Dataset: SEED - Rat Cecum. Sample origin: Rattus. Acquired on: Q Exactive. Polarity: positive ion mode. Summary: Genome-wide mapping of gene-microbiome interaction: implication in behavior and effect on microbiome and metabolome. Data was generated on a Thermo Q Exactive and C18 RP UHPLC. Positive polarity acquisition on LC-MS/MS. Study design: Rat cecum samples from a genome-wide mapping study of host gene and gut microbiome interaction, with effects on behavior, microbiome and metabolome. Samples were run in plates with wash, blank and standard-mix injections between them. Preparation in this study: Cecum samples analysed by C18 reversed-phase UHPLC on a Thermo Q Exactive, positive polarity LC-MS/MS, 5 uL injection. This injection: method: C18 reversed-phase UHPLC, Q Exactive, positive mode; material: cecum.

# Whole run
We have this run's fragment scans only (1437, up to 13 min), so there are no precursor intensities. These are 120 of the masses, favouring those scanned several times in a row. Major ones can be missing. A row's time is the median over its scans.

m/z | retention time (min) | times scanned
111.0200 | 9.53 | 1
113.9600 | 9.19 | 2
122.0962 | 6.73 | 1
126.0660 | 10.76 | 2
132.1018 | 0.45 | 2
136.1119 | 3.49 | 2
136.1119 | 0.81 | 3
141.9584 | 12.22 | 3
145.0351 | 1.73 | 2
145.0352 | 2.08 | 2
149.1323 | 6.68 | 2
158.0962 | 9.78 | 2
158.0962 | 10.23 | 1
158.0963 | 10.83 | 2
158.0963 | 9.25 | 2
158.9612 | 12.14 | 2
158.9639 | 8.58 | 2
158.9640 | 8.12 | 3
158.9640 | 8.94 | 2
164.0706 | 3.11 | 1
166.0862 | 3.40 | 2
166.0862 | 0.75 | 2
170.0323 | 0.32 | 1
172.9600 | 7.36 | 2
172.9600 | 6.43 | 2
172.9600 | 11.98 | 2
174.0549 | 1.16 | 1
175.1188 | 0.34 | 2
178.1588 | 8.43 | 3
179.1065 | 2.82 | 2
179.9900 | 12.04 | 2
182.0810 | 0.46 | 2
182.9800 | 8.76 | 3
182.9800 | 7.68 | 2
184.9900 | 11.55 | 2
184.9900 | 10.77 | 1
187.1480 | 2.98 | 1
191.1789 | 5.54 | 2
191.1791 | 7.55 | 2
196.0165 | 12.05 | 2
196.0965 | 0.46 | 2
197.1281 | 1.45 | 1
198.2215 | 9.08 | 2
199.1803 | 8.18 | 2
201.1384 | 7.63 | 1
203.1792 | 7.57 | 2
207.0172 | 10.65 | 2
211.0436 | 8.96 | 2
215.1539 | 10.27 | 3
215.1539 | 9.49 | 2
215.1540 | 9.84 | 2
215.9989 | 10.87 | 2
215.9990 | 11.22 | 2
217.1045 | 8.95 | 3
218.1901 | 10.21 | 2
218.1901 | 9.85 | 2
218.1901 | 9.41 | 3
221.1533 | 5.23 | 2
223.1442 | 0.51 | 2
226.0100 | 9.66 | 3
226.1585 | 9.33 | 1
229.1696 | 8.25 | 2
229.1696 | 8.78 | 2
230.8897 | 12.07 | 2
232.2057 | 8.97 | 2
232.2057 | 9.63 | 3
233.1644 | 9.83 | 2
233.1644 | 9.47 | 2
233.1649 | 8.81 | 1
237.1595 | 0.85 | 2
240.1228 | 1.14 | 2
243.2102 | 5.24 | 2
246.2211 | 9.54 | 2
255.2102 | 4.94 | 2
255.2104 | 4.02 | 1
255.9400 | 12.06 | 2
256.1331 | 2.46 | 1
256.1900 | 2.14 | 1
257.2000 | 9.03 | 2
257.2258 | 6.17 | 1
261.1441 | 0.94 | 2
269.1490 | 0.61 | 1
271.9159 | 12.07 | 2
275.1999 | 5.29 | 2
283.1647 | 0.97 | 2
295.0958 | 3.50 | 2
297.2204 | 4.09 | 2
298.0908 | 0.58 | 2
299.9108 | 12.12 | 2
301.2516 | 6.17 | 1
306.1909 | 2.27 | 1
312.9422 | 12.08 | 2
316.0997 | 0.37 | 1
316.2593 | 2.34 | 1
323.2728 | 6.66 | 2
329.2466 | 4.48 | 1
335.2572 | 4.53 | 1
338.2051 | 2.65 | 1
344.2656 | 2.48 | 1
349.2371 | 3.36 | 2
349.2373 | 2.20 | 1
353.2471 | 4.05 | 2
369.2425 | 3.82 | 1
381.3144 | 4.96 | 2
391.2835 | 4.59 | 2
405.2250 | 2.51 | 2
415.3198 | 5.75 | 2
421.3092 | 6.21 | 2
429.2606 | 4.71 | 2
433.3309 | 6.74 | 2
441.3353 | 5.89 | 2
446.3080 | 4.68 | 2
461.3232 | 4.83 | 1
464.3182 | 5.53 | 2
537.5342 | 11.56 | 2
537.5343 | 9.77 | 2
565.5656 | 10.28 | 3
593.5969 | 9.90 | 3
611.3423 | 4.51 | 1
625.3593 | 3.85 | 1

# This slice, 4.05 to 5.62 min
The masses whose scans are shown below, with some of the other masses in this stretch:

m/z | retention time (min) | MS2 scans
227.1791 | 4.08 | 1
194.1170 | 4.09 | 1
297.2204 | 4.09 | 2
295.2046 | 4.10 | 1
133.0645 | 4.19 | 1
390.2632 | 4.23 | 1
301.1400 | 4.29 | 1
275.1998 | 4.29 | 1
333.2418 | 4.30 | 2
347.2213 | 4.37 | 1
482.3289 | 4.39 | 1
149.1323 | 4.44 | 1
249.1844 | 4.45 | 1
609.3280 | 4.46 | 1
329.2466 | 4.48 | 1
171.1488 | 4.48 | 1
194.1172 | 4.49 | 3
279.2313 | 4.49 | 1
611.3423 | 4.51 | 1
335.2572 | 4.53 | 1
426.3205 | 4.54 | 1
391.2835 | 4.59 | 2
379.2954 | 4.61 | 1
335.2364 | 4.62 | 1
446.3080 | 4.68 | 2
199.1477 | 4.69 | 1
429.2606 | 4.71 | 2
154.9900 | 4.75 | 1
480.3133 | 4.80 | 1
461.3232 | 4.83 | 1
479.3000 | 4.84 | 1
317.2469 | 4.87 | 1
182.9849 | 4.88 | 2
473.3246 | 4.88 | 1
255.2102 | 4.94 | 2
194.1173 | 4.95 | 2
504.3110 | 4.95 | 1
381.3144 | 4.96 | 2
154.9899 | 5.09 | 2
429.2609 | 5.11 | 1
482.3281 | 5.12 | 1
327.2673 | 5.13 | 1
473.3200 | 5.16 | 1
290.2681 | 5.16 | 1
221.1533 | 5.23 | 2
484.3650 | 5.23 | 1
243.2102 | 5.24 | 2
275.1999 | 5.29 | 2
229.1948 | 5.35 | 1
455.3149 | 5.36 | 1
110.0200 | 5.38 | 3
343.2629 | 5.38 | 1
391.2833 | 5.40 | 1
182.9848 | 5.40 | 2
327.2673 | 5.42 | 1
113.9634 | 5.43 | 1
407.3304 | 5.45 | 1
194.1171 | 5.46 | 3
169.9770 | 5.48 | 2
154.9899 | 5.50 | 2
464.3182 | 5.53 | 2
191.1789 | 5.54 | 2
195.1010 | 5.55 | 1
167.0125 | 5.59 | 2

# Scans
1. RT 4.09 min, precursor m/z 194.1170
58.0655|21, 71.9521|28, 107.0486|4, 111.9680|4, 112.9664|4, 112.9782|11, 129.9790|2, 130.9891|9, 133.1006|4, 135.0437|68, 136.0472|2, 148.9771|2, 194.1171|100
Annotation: C11H16NO2+; most likely C11H16NO2 as [M]+. No structure assigned.
Peaks: m/z 58.0655 C3H8N+ | m/z 107.0486 C7H7O+ loss of C4H9NO | m/z 133.1006 C10H13+ loss of CH3NO2 | m/z 135.0437 C8H7O2+ loss of C3H9N | m/z 194.1171 C11H16NO2+ (precursor)
Candidates for C11H16NO2 [M]+, with the chance of each: (4-carboxyphenyl)methyl-trimethylazanium, C[N+](C)(C)Cc1ccc(C(=O)O)cc1, p=48% | (3-carboxyphenyl)methyl-trimethylazanium, C[N+](C)(C)Cc1cccc(C(=O)O)c1, p=3% | something else, p=49%

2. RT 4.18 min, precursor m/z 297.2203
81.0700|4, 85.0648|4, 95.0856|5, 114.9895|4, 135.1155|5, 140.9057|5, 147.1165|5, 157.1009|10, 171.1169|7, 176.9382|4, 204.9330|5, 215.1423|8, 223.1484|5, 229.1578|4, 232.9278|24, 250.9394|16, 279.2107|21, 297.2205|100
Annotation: Ion formula C21H29O+; adduct and structure open. This scan alone may not settle the call.
Peaks: m/z 81.0700 C6H9+ | m/z 85.0648 C5H9O+ | m/z 95.0856 C7H11+ | m/z 147.1165 C11H15+ | m/z 157.1009 C12H13+ | m/z 171.1169 C13H15+ | m/z 215.1423 C15H19O+ loss of C6H10 | m/z 223.1484 C17H19+ loss of C4H10O | m/z 229.1578 C16H21O+ loss of C5H8 | m/z 279.2107 C21H27+ loss of H2O | m/z 297.2205 C21H29O+ (precursor)

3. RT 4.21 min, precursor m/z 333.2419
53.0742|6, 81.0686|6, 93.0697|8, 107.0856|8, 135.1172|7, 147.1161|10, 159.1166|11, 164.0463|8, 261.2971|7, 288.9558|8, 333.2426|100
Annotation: C21H33O3+; most likely C21H32O3 as [M+H]+. No structure assigned.
Peaks: m/z 93.0697 C7H9+ | m/z 107.0856 C8H11+ | m/z 135.1172 C10H15+ | m/z 147.1161 C11H15+ | m/z 159.1166 C12H15+ | m/z 164.0463 C9H8O3+• | m/z 333.2426 C21H33O3+ (precursor)
Candidates for C21H32O3 [M+H]+, with the chance of each: 5beta-dihydrodeoxycorticosterone, CC12CCC(=O)CC1CCC1C2CCC2(C)C(C(=O)CO)CCC12, p=31% | 17alpha-hydroxypregnenolone, CC(=O)C1(O)CCC2C3CC=C4CC(O)CCC4(C)C3CCC21C, p=11% | CC(=O)OC1CCC2C3CCC4=CC(O)CCC4(C)C3CCC12C, p=9% | Alfaxalone, CC(=O)C1CCC2C3CCC4CC(O)CCC4(C)C3C(=O)CC12C, p=6% | 21-Hydroxypregnenolone, CC12CCC(O)CC1=CCC1C2CCC2(C)C(C(=O)CO)CCC12, p=6% | something else, p=37%

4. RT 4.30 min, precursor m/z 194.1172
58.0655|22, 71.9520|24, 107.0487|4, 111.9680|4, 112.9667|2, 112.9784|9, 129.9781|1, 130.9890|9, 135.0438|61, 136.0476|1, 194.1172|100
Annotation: C11H16NO2+; most likely C11H16NO2 as [M]+. No structure assigned.
Peaks: m/z 58.0655 C3H8N+ | m/z 107.0487 C7H7O+ loss of C4H9NO | m/z 135.0438 C8H7O2+ loss of C3H9N | m/z 194.1172 C11H16NO2+ (precursor)
Candidates for C11H16NO2 [M]+, with the chance of each: (4-carboxyphenyl)methyl-trimethylazanium, C[N+](C)(C)Cc1ccc(C(=O)O)cc1, p=48% | (3-carboxyphenyl)methyl-trimethylazanium, C[N+](C)(C)Cc1cccc(C(=O)O)c1, p=3% | something else, p=49%

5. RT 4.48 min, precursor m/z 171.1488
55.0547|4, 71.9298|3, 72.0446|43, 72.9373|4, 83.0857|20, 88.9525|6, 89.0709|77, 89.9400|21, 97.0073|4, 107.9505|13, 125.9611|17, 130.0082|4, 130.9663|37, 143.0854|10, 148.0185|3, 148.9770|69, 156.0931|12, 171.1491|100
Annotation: [M+H]+ of C9H18N2O; best candidate, uncertain: 3-Cyclohexyl-1,1-dimethylurea, CN(C)C(=O)NC1CCCCC1.

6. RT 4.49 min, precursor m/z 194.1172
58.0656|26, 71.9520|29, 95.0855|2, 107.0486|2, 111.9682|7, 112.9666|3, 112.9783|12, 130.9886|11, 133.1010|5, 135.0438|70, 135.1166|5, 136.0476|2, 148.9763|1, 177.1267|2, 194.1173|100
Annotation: C11H16NO2+; most likely C11H16NO2 as [M]+. No structure assigned.
Peaks: m/z 58.0656 C3H8N+ | m/z 133.1010 C10H13+ loss of CH3NO2 | m/z 135.0438 C8H7O2+ loss of C3H9N | m/z 135.1166 C10H15+ loss of CHNO2 | m/z 194.1173 C11H16NO2+ (precursor)
Candidates for C11H16NO2 [M]+, with the chance of each: (4-carboxyphenyl)methyl-trimethylazanium, C[N+](C)(C)Cc1ccc(C(=O)O)cc1, p=48% | (3-carboxyphenyl)methyl-trimethylazanium, C[N+](C)(C)Cc1cccc(C(=O)O)c1, p=3% | something else, p=49%

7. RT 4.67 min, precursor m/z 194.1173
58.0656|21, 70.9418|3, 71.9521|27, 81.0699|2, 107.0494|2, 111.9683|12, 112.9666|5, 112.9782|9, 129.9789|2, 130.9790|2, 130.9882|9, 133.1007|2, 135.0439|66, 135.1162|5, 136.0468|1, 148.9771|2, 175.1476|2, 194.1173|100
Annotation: C11H16NO2+; most likely C11H16NO2 as [M]+. No structure assigned.
Peaks: m/z 58.0656 C3H8N+ | m/z 135.0439 C8H7O2+ loss of C3H9N | m/z 135.1162 C10H15+ loss of CHNO2 | m/z 194.1173 C11H16NO2+ (precursor)
Candidates for C11H16NO2 [M]+, with the chance of each: (4-carboxyphenyl)methyl-trimethylazanium, C[N+](C)(C)Cc1ccc(C(=O)O)cc1, p=48% | (3-carboxyphenyl)methyl-trimethylazanium, C[N+](C)(C)Cc1cccc(C(=O)O)c1, p=3% | something else, p=49%

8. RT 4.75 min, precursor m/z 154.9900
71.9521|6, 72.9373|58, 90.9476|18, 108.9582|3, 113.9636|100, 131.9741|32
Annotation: Likely inorganic or metal-containing ion.

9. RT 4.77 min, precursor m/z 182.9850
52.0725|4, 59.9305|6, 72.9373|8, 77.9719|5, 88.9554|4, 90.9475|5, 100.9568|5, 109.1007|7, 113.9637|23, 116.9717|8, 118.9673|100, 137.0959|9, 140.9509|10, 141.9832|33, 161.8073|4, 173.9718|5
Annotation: Likely inorganic or metal-containing ion.

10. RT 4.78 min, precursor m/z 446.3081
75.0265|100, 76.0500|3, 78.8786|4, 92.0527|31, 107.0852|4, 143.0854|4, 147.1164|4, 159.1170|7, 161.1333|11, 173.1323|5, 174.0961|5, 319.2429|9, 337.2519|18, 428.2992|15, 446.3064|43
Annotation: Ion formula probably C27H44NO2S+.
Peaks: m/z 75.0265 C3H7S+ | m/z 92.0527 C3H10NS+ | m/z 107.0852 C8H11+ | m/z 147.1164 C11H15+ | m/z 159.1170 C12H15+ | m/z 161.1333 C12H17+ | m/z 173.1323 C13H17+ | m/z 319.2429 C24H31+ | m/z 337.2519 C24H33O+ | m/z 428.2992 C27H42NOS+ loss of H2O | m/z 446.3064 C27H44NO2S+ (precursor)
Candidates for C27H45NO3S [M+H-H2O]+, with the chance of each: CSCCNC(=O)CCC(C)C1CCC2C3C(=O)CC4CC(O)CCC4(C)C3CCC12C (in silico), p=14% | something else, p=86%

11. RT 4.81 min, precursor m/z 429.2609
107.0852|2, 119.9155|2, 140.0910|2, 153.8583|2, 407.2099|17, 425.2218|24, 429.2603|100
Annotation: Ion formula probably C24H38NaO5+. This scan alone may not settle the call.

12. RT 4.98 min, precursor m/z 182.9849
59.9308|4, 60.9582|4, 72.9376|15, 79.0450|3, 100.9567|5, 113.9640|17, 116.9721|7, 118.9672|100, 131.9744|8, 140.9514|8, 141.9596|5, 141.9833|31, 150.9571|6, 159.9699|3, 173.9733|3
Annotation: Likely inorganic or metal-containing ion.

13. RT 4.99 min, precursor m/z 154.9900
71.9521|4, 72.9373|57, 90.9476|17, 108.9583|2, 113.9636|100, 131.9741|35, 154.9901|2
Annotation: Likely inorganic or metal-containing ion.

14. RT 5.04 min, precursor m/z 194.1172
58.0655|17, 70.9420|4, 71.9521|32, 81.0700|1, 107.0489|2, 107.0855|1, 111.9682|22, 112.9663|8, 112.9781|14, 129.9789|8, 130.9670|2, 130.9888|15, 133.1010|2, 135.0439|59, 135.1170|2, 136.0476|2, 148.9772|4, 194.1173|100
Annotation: C11H16NO2+; most likely C11H16NO2 as [M]+. No structure assigned.

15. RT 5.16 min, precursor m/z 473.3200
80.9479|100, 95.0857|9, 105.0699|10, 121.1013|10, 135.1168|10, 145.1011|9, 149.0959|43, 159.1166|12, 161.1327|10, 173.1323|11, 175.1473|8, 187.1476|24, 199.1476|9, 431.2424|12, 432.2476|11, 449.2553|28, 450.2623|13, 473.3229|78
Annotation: By mass alone: 173.1323 C13H17+, 161.1327 C12H17+, 159.1166 C12H15+, 149.0959 C10H13O+, 145.1011 C11H13+, 135.1168 C10H15+, 121.1013 C9H13+, 105.0699 C8H9+, 95.0857 C7H11+.

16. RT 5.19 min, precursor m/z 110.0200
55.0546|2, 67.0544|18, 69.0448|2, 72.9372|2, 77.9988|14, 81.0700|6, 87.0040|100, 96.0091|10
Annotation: Likely inorganic or metal-containing ion. This scan alone may not settle the call.

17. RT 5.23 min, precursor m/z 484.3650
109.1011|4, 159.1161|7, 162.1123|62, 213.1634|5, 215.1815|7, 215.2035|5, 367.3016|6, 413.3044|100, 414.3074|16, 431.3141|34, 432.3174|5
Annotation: By mass alone: 162.1123 C7H16NO3+, 159.1161 C12H15+.

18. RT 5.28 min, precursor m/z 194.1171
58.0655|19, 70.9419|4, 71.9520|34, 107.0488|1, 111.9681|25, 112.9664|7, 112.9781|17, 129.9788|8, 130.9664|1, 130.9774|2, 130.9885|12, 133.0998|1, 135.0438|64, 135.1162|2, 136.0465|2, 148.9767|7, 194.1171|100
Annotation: C11H16NO2+; most likely C11H16NO2 as [M]+. No structure assigned.

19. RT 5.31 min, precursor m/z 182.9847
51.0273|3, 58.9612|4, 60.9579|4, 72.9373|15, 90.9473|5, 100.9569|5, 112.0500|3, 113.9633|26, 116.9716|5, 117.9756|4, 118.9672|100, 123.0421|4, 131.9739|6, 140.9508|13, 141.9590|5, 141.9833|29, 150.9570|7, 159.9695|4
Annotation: Likely inorganic or metal-containing ion.

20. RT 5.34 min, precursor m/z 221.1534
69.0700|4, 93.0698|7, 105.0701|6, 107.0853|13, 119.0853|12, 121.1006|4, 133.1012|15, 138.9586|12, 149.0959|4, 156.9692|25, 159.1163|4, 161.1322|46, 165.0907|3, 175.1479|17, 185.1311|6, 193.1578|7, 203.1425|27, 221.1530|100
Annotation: C14H21O2+; most likely C14H20O2 as [M+H]+. No structure assigned.
Peaks: m/z 69.0700 C5H9+ | m/z 93.0698 C7H9+ | m/z 105.0701 C8H9+ | m/z 107.0853 C8H11+ | m/z 119.0853 C9H11+ | m/z 121.1006 C9H13+ | m/z 133.1012 C10H13+ loss of C4H8O2 | m/z 149.0959 C10H13O+ loss of C4H8O | m/z 159.1163 C12H15+ loss of C2H6O2 | m/z 161.1322 C12H17+ loss of C2H4O2 | m/z 165.0907 C10H13O2+ loss of C4H8 | m/z 175.1479 C13H19+ loss of CH2O2 | m/z 193.1578 C13H21O+ loss of CO | m/z 203.1425 C14H19O+ loss of H2O | m/z 221.1530 C14H21O2+ (precursor)
Candidates for C14H20O2 [M+H]+, with the chance of each: C=C1CCCC2(C)CC3OC(=O)CC3CC12, p=10% | something else, p=90%

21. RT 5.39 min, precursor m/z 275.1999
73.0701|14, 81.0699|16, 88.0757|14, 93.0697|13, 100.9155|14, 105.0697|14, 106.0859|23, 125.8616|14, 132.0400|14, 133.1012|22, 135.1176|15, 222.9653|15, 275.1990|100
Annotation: C18H27O2+; most likely C18H26O2 as [M+H]+. No structure assigned.

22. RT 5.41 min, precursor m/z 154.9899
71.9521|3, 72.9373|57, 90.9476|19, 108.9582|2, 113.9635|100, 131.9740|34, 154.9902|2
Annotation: Likely inorganic or metal-containing ion.

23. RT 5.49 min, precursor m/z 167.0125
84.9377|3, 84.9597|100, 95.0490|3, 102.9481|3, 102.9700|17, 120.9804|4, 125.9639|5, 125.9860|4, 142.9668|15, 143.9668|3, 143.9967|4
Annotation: Likely inorganic or metal-containing ion.

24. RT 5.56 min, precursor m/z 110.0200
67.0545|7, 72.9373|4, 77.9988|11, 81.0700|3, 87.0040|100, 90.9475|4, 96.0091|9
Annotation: Likely inorganic or metal-containing ion. This scan alone may not settle the call.

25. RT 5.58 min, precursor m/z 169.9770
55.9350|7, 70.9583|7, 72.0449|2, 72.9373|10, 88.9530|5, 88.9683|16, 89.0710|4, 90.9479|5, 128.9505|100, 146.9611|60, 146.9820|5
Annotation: Likely inorganic or metal-containing ion.

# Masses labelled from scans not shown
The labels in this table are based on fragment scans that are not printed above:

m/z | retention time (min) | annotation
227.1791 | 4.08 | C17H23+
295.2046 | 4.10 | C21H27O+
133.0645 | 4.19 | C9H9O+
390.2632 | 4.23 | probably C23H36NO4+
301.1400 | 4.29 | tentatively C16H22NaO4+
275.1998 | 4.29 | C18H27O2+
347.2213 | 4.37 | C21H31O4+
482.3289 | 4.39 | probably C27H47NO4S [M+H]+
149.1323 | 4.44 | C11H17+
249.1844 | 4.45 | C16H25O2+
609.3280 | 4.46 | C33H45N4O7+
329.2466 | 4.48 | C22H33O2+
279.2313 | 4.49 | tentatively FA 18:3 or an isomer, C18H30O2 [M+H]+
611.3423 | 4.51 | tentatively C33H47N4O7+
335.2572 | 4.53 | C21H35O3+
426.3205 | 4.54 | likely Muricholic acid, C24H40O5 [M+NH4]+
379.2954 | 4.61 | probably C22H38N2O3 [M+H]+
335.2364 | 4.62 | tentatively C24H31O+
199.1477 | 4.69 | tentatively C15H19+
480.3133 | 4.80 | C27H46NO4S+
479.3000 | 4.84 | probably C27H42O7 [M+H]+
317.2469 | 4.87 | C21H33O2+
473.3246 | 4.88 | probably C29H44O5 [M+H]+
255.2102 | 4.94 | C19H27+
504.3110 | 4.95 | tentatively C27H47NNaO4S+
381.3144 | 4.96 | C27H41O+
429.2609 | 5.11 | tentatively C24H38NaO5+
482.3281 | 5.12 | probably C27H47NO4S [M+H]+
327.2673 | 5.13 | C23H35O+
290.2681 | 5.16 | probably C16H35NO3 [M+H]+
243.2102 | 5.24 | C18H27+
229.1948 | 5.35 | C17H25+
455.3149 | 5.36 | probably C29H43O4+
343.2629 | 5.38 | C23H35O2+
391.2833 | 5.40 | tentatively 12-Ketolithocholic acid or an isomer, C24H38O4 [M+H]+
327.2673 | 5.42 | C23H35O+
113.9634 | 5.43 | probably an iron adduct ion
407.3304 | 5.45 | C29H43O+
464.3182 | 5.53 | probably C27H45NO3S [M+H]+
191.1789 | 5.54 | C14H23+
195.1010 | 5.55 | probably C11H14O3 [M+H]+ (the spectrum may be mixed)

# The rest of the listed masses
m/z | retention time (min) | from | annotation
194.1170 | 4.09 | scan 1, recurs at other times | probably C11H16NO2 [M]+ (perhaps background, or a peak's tail)
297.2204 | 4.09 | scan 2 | probably C21H29O+
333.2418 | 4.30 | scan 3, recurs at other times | probably C21H32O3 [M+H]+ (perhaps background, or a peak's tail)
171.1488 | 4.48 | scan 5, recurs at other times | tentatively 3-Cyclohexyl-1,1-dimethylurea, C9H18N2O [M+H]+ (perhaps background, or a peak's tail)
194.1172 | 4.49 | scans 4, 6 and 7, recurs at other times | probably C11H16NO2 [M]+ (perhaps background, or a peak's tail)
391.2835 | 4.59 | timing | probably [M+H-H2O]+ of the molecule that gives 426.3205 (likely Muricholic acid)
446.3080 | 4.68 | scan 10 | tentatively C27H44NO2S+
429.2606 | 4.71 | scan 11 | tentatively C24H38NaO5+
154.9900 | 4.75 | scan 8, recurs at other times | probably an inorganic or metal-containing ion (perhaps background, or a peak's tail)
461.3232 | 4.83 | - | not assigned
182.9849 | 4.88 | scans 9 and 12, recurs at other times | probably an inorganic or metal-containing ion (perhaps background, or a peak's tail)
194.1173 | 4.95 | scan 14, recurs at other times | probably C11H16NO2 [M]+ (perhaps background, or a peak's tail)
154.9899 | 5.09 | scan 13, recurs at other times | probably an inorganic or metal-containing ion (perhaps background, or a peak's tail)
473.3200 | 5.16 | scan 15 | not assigned
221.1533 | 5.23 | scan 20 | probably C14H20O2 [M+H]+
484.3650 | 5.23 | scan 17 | not assigned
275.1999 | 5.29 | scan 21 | probably C18H26O2 [M+H]+
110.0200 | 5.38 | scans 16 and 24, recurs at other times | probably an inorganic or metal-containing ion (perhaps background, or a peak's tail)
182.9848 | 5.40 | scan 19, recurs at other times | probably an inorganic or metal-containing ion (perhaps background, or a peak's tail)
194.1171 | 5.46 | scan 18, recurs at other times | probably C11H16NO2 [M]+ (perhaps background, or a peak's tail)
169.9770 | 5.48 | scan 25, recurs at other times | probably an inorganic or metal-containing ion (perhaps background, or a peak's tail)
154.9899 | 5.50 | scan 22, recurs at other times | probably an inorganic or metal-containing ion (perhaps background, or a peak's tail)
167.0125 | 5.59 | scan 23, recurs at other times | probably an inorganic or metal-containing ion (perhaps background, or a peak's tail)

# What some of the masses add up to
- At 4.54 min, 2 masses probably come from one molecule, likely Muricholic acid (C24H40O5): 426.3205 [M+NH4]+ and 391.2835 [M+H-H2O]+.